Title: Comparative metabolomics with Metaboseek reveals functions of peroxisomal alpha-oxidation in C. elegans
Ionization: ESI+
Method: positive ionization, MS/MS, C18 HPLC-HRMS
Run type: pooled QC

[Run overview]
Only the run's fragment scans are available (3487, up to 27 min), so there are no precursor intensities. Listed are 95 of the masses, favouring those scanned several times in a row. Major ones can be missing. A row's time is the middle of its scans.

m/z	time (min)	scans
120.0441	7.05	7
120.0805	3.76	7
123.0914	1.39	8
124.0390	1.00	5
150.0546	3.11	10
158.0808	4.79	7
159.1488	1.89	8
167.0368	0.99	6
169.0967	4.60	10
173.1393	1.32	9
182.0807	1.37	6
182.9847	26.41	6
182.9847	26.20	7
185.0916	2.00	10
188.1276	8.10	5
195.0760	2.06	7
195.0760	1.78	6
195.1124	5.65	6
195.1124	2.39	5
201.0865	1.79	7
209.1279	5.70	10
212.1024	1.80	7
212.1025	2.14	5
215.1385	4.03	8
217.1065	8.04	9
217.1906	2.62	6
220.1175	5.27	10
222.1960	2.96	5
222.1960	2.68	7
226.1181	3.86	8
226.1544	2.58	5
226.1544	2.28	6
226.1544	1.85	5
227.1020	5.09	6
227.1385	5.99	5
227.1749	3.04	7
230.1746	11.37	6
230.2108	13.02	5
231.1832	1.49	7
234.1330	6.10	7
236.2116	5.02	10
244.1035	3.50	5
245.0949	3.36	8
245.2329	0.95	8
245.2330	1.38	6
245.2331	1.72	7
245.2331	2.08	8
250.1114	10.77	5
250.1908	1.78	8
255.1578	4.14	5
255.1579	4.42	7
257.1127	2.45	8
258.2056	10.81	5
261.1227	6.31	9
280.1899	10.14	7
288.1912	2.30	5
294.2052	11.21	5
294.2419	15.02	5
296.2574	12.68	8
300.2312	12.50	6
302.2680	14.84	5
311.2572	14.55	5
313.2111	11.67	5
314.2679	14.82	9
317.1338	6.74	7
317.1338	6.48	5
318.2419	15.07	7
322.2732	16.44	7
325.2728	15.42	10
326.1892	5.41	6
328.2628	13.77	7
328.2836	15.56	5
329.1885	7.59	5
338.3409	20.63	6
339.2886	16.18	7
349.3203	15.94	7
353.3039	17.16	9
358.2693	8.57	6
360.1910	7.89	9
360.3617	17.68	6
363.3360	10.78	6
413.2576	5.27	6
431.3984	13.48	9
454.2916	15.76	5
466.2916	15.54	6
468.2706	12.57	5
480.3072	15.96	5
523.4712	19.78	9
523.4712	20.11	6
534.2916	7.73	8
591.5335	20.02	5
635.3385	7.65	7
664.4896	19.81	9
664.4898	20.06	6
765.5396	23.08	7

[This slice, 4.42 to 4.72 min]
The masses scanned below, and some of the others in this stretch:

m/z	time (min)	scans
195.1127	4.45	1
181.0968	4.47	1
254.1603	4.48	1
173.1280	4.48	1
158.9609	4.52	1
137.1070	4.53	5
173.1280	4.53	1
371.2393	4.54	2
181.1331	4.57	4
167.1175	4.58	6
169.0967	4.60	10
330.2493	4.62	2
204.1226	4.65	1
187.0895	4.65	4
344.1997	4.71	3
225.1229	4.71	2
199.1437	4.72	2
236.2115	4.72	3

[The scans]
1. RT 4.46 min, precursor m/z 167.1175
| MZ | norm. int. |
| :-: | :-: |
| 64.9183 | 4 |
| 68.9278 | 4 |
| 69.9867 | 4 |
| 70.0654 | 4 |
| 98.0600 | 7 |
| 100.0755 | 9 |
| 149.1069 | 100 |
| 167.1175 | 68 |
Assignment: Ion formula C9H15N2O+; adduct and structure open. Confidence 1.00.
Annotated peaks:
70.0654: C4H8N+ (loss of C5H7NO)
98.0600: C5H8NO+ (loss of C4H7N)
100.0755: C5H10NO+ (loss of C4H5N)
149.1069: C9H13N2+ (loss of H2O)
167.1175: precursor

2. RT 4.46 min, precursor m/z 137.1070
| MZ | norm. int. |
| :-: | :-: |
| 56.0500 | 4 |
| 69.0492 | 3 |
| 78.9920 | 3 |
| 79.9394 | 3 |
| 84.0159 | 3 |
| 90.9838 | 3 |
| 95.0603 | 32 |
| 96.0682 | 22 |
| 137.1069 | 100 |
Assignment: Likely formula C8H12N2 ([M+H]+, ion C8H13N2+). Confidence 0.96.
Structure candidates for C8H12N2 [M+H]+, most likely first:
2-(cyclopropylmethyl)-1-methylimidazole, Cn1ccnc1CC1CC1 12%
N-prop-2-enyl-1,2-dihydropyridin-5-amine, C=CCNC1=CNCC=C1 3%
not listed 85%
Annotated peaks:
56.0500: C3H6N+ (loss of C5H7N)
95.0603: C5H7N2+ (loss of C3H6)
137.1069: precursor

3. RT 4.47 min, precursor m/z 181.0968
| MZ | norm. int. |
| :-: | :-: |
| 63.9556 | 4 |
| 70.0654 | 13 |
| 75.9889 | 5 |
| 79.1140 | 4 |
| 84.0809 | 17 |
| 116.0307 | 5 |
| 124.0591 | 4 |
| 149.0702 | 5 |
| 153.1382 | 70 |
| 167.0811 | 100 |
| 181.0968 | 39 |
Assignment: Ion formula C9H13N2O2+; adduct and structure open. Confidence 0.99.
Annotated peaks:
70.0654: C4H8N+ (loss of C5H5NO2)
84.0809: C5H10N+ (loss of C4H3NO2)
149.0702: C8H9N2O+ (loss of CH4O)
167.0811: C8H11N2O2+ (loss of CH2)
181.0968: precursor

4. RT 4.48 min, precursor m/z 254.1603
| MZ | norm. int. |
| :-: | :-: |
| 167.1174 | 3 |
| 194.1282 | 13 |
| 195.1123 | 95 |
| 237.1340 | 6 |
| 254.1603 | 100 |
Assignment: Ion formula C11H20N5O2+; adduct and structure open. Confidence 1.00. Class: Carboxylic acids and derivatives.
Annotated peaks:
194.1282: C10H16N3O+ (loss of CH4N2O)
195.1123: C10H15N2O2+ (loss of CH5N3)
237.1340: C11H17N4O2+ (loss of NH3)
254.1603: precursor

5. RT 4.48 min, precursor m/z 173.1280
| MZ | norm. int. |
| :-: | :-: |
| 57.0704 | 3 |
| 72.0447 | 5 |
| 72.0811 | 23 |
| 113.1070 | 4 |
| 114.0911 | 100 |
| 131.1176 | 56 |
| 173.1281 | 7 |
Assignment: Level 2: N-(4-acetamidobutyl)acetamide | C8H16N2O2 | [M+H]+ | CC(=O)NCCCCNC(C)=O. Belongs to Carboxylic acids and derivatives.
Annotated peaks:
72.0447: C3H6NO+ (loss of C5H11NO)
72.0811: C4H10N+ (loss of C4H7NO2)
113.1070: C6H13N2+ (loss of C2H4O2)
114.0911: C6H12NO+ (*CCCCNC(C)=O)
131.1176: C6H15N2O+ (loss of C2H2O)
173.1281: precursor

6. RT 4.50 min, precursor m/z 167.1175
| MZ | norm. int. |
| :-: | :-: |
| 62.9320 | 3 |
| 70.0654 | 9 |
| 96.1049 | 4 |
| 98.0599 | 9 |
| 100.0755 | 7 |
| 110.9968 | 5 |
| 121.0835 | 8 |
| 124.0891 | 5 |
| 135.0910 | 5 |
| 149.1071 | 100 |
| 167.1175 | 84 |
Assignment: Ion formula C9H15N2O+; adduct and structure open. Confidence 1.00.
Annotated peaks:
70.0654: C4H8N+ (loss of C5H7NO)
98.0599: C5H8NO+ (loss of C4H7N)
100.0755: C5H10NO+ (loss of C4H5N)
135.0910: C8H11N2+ (loss of CH4O)
149.1071: C9H13N2+ (loss of H2O)
167.1175: precursor

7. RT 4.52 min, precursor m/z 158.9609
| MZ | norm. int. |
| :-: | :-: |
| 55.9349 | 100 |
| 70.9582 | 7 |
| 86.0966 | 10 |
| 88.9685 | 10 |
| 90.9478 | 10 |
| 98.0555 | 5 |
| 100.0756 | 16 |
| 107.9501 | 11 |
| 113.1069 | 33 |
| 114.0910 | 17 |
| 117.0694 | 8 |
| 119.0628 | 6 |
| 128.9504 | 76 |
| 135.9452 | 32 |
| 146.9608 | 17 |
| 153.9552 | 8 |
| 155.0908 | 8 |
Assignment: Reads as inorganic or metal-containing ion. Confidence 0.80.

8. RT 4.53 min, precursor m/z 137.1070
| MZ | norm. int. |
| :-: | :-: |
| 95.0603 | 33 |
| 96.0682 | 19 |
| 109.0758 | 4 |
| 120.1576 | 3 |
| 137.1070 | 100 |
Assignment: Ion formula C8H13N2+; adduct and structure open. Confidence 1.00.
Annotated peaks:
95.0603: C5H7N2+ (loss of C3H6)
109.0758: C6H9N2+ (loss of C2H4)
137.1070: precursor

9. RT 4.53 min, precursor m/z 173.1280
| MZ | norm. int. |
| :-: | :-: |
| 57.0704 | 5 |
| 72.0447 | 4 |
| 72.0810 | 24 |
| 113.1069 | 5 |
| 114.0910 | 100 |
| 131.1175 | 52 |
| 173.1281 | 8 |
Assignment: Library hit: N-(4-acetamidobutyl)acetamide; C8H16N2O2; [M+H]+; CC(=O)NCCCCNC(C)=O. Compound class: Organic acids and derivatives / Carboxylic acids and derivatives.
Annotated peaks:
72.0447: C3H6NO+ (loss of C5H11NO)
72.0810: C4H10N+ (loss of C4H7NO2)
113.1069: C6H13N2+ (loss of C2H4O2)
114.0910: C6H12NO+ (*CCCCNC(C)=O)
131.1175: C6H15N2O+ (loss of C2H2O)
173.1281: precursor

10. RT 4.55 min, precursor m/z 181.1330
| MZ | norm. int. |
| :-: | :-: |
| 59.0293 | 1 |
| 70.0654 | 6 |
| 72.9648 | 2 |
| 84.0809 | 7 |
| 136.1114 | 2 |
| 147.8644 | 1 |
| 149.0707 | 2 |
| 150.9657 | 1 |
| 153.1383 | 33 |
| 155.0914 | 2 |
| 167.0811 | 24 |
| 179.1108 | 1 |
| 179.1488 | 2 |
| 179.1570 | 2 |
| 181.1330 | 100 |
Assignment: Ion formula C10H17N2O+; adduct and structure open. Confidence 0.99.
Annotated peaks:
70.0654: C4H8N+ (loss of C6H9NO)
84.0809: C5H10N+ (loss of C5H7NO)
136.1114: C9H14N+ (loss of CH3NO)
153.1383: C9H17N2+ (loss of CO)
181.1330: precursor

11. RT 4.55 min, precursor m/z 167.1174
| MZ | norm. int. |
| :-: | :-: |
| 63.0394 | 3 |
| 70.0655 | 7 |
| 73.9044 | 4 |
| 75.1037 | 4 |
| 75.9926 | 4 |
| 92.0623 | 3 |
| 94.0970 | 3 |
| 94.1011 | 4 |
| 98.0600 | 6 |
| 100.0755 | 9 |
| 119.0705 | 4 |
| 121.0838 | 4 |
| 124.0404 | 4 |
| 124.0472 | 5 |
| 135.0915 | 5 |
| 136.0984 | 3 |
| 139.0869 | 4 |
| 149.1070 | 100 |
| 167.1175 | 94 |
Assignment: Ion formula C9H15N2O+; adduct and structure open. Confidence 1.00.
Structure candidates for C9H14N2O [M+H]+, most likely first:
pyrrolidin-2-yl(1H-pyrrol-2-yl)methanol, OC(c1ccc[nH]1)C1CCCN1 14%
not listed 86%
Annotated peaks:
70.0655: C4H8N+ (loss of C5H7NO)
98.0600: C5H8NO+ (loss of C4H7N)
100.0755: C5H10NO+ (loss of C4H5N)
135.0915: C8H11N2+ (loss of CH4O)
139.0869: C7H11N2O+ (loss of C2H4)
149.1070: C9H13N2+ (loss of H2O)
167.1175: precursor

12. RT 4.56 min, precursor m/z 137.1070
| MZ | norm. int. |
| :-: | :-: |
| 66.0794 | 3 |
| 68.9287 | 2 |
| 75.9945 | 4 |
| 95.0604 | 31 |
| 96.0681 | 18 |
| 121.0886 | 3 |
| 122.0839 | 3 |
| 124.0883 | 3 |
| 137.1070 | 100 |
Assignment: Ion formula C8H13N2+; adduct and structure open. Confidence 1.00.
Annotated peaks:
95.0604: C5H7N2+ (loss of C3H6)
137.1070: precursor

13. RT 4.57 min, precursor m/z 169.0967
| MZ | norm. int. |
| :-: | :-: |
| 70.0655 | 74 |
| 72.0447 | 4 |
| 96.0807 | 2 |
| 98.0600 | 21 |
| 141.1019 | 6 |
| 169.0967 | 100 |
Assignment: [M+H]+ of C8H12N2O2, probably Cyclo(-Ala-Pro), CC1N=C(O)C2CCCN2C1=O. Confidence 0.71. Class: Carboxylic acids and derivatives.
Structure candidates for C8H12N2O2 [M+H]+, most likely first:
Cyclo(-Ala-Pro), CC1N=C(O)C2CCCN2C1=O 71%
not listed 29%
Annotated peaks:
70.0655: C4H8N+ pyrrolinium (proline/pyrrolidine immonium)
72.0447: C3H6NO+ (loss of C5H7NO)
98.0600: C5H8NO+ (loss of C3H5NO)
141.1019: C7H13N2O+ (loss of CO)
169.0967: precursor

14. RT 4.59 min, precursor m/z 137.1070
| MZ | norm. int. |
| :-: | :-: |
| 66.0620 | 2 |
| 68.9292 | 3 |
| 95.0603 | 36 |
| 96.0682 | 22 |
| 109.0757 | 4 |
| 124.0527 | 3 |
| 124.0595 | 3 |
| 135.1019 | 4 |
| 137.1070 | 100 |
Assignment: Ion formula C8H13N2+; adduct and structure open. Confidence 1.00.
Annotated peaks:
95.0603: C5H7N2+ (loss of C3H6)
109.0757: C6H9N2+ (loss of C2H4)

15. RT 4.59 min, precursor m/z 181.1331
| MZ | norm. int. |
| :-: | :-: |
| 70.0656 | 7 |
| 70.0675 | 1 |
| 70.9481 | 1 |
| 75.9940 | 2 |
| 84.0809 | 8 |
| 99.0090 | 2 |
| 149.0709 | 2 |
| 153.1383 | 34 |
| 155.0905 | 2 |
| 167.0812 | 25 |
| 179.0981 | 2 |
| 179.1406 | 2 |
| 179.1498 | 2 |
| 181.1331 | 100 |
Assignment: Ion formula C10H17N2O+; adduct and structure open. Confidence 0.99.
Annotated peaks:
70.0656: C4H8N+ (loss of C6H9NO)
84.0809: C5H10N+ (loss of C5H7NO)
153.1383: C9H17N2+ (loss of CO)
181.1331: precursor

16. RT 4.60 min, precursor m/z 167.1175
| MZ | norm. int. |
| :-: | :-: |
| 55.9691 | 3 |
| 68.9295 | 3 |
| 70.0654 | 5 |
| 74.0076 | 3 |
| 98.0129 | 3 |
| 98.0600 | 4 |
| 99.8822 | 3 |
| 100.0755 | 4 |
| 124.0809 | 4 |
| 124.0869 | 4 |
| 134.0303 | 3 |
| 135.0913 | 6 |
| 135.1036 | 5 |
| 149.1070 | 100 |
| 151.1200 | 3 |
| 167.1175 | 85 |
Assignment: Ion formula C9H15N2O+; adduct and structure open. Confidence 1.00.
Structure candidates for C9H14N2O [M+H]+, most likely first:
pyrrolidin-2-yl(1H-pyrrol-2-yl)methanol, OC(c1ccc[nH]1)C1CCCN1 14%
not listed 86%
Annotated peaks:
70.0654: C4H8N+ (loss of C5H7NO)
98.0600: C5H8NO+ (loss of C4H7N)
100.0755: C5H10NO+ (loss of C4H5N)
135.0913: C8H11N2+ (loss of CH4O)
149.1070: C9H13N2+ (loss of H2O)
167.1175: precursor

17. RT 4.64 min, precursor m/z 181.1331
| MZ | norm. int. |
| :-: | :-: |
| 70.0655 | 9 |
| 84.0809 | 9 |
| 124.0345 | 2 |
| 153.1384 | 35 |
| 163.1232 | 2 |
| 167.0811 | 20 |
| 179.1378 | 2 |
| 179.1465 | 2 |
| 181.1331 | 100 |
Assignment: Ion formula C10H17N2O+; adduct and structure open. Confidence 0.99.
Annotated peaks:
70.0655: C4H8N+ (loss of C6H9NO)
84.0809: C5H10N+ (loss of C5H7NO)
153.1384: C9H17N2+ (loss of CO)
163.1232: C10H15N2+ (loss of H2O)
181.1331: precursor

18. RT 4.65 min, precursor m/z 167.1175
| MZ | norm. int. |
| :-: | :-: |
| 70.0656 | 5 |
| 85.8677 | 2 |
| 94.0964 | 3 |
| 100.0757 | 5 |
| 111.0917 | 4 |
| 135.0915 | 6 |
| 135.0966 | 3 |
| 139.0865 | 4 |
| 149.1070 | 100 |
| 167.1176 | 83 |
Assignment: Ion formula C9H15N2O+; adduct and structure open. Confidence 1.00.
Structure candidates for C9H14N2O [M+H]+, most likely first:
pyrrolidin-2-yl(1H-pyrrol-2-yl)methanol, OC(c1ccc[nH]1)C1CCCN1 15%
not listed 85%
Annotated peaks:
70.0656: C4H8N+ (loss of C5H7NO)
100.0757: C5H10NO+ (loss of C4H5N)
135.0915: C8H11N2+ (loss of CH4O)
139.0865: C7H11N2O+ (loss of C2H4)
149.1070: C9H13N2+ (loss of H2O)
167.1176: precursor

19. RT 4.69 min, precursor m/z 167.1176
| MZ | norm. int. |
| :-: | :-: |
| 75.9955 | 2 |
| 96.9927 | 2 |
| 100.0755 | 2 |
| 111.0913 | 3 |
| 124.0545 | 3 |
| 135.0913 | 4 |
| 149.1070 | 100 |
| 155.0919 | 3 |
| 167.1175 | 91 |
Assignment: Ion formula C9H15N2O+; adduct and structure open. Confidence 1.00.
Structure candidates for C9H14N2O [M+H]+, most likely first:
pyrrolidin-2-yl(1H-pyrrol-2-yl)methanol, OC(c1ccc[nH]1)C1CCCN1 15%
not listed 85%
Annotated peaks:
149.1070: C9H13N2+ (loss of H2O)
167.1175: precursor

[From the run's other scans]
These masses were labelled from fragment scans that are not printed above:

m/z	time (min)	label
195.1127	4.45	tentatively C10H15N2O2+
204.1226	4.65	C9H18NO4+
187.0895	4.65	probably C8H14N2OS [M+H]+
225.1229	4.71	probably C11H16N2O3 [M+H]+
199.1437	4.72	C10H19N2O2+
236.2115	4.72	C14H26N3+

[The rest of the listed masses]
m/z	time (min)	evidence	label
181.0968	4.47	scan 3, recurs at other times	C9H13N2O2+ (perhaps background, or a peak's tail)
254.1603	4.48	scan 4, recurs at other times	C11H20N5O2+ (perhaps background, or a peak's tail)
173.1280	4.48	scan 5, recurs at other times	putatively N-(4-acetamidobutyl)acetamide, C8H16N2O2 [M+H]+ (perhaps background, or a peak's tail)
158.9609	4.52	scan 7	probably an inorganic or metal-containing ion
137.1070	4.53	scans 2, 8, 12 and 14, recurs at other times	probably C8H12N2 [M+H]+ (perhaps background, or a peak's tail)
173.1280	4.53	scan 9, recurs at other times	putatively N-(4-acetamidobutyl)acetamide, C8H16N2O2 [M+H]+ (perhaps background, or a peak's tail)
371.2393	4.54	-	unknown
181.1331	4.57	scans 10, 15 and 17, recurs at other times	C10H17N2O+ (perhaps background, or a peak's tail)
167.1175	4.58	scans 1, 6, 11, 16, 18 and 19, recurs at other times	C9H15N2O+ (perhaps background, or a peak's tail)
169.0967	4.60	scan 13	likely Cyclo(-Ala-Pro), C8H12N2O2 [M+H]+
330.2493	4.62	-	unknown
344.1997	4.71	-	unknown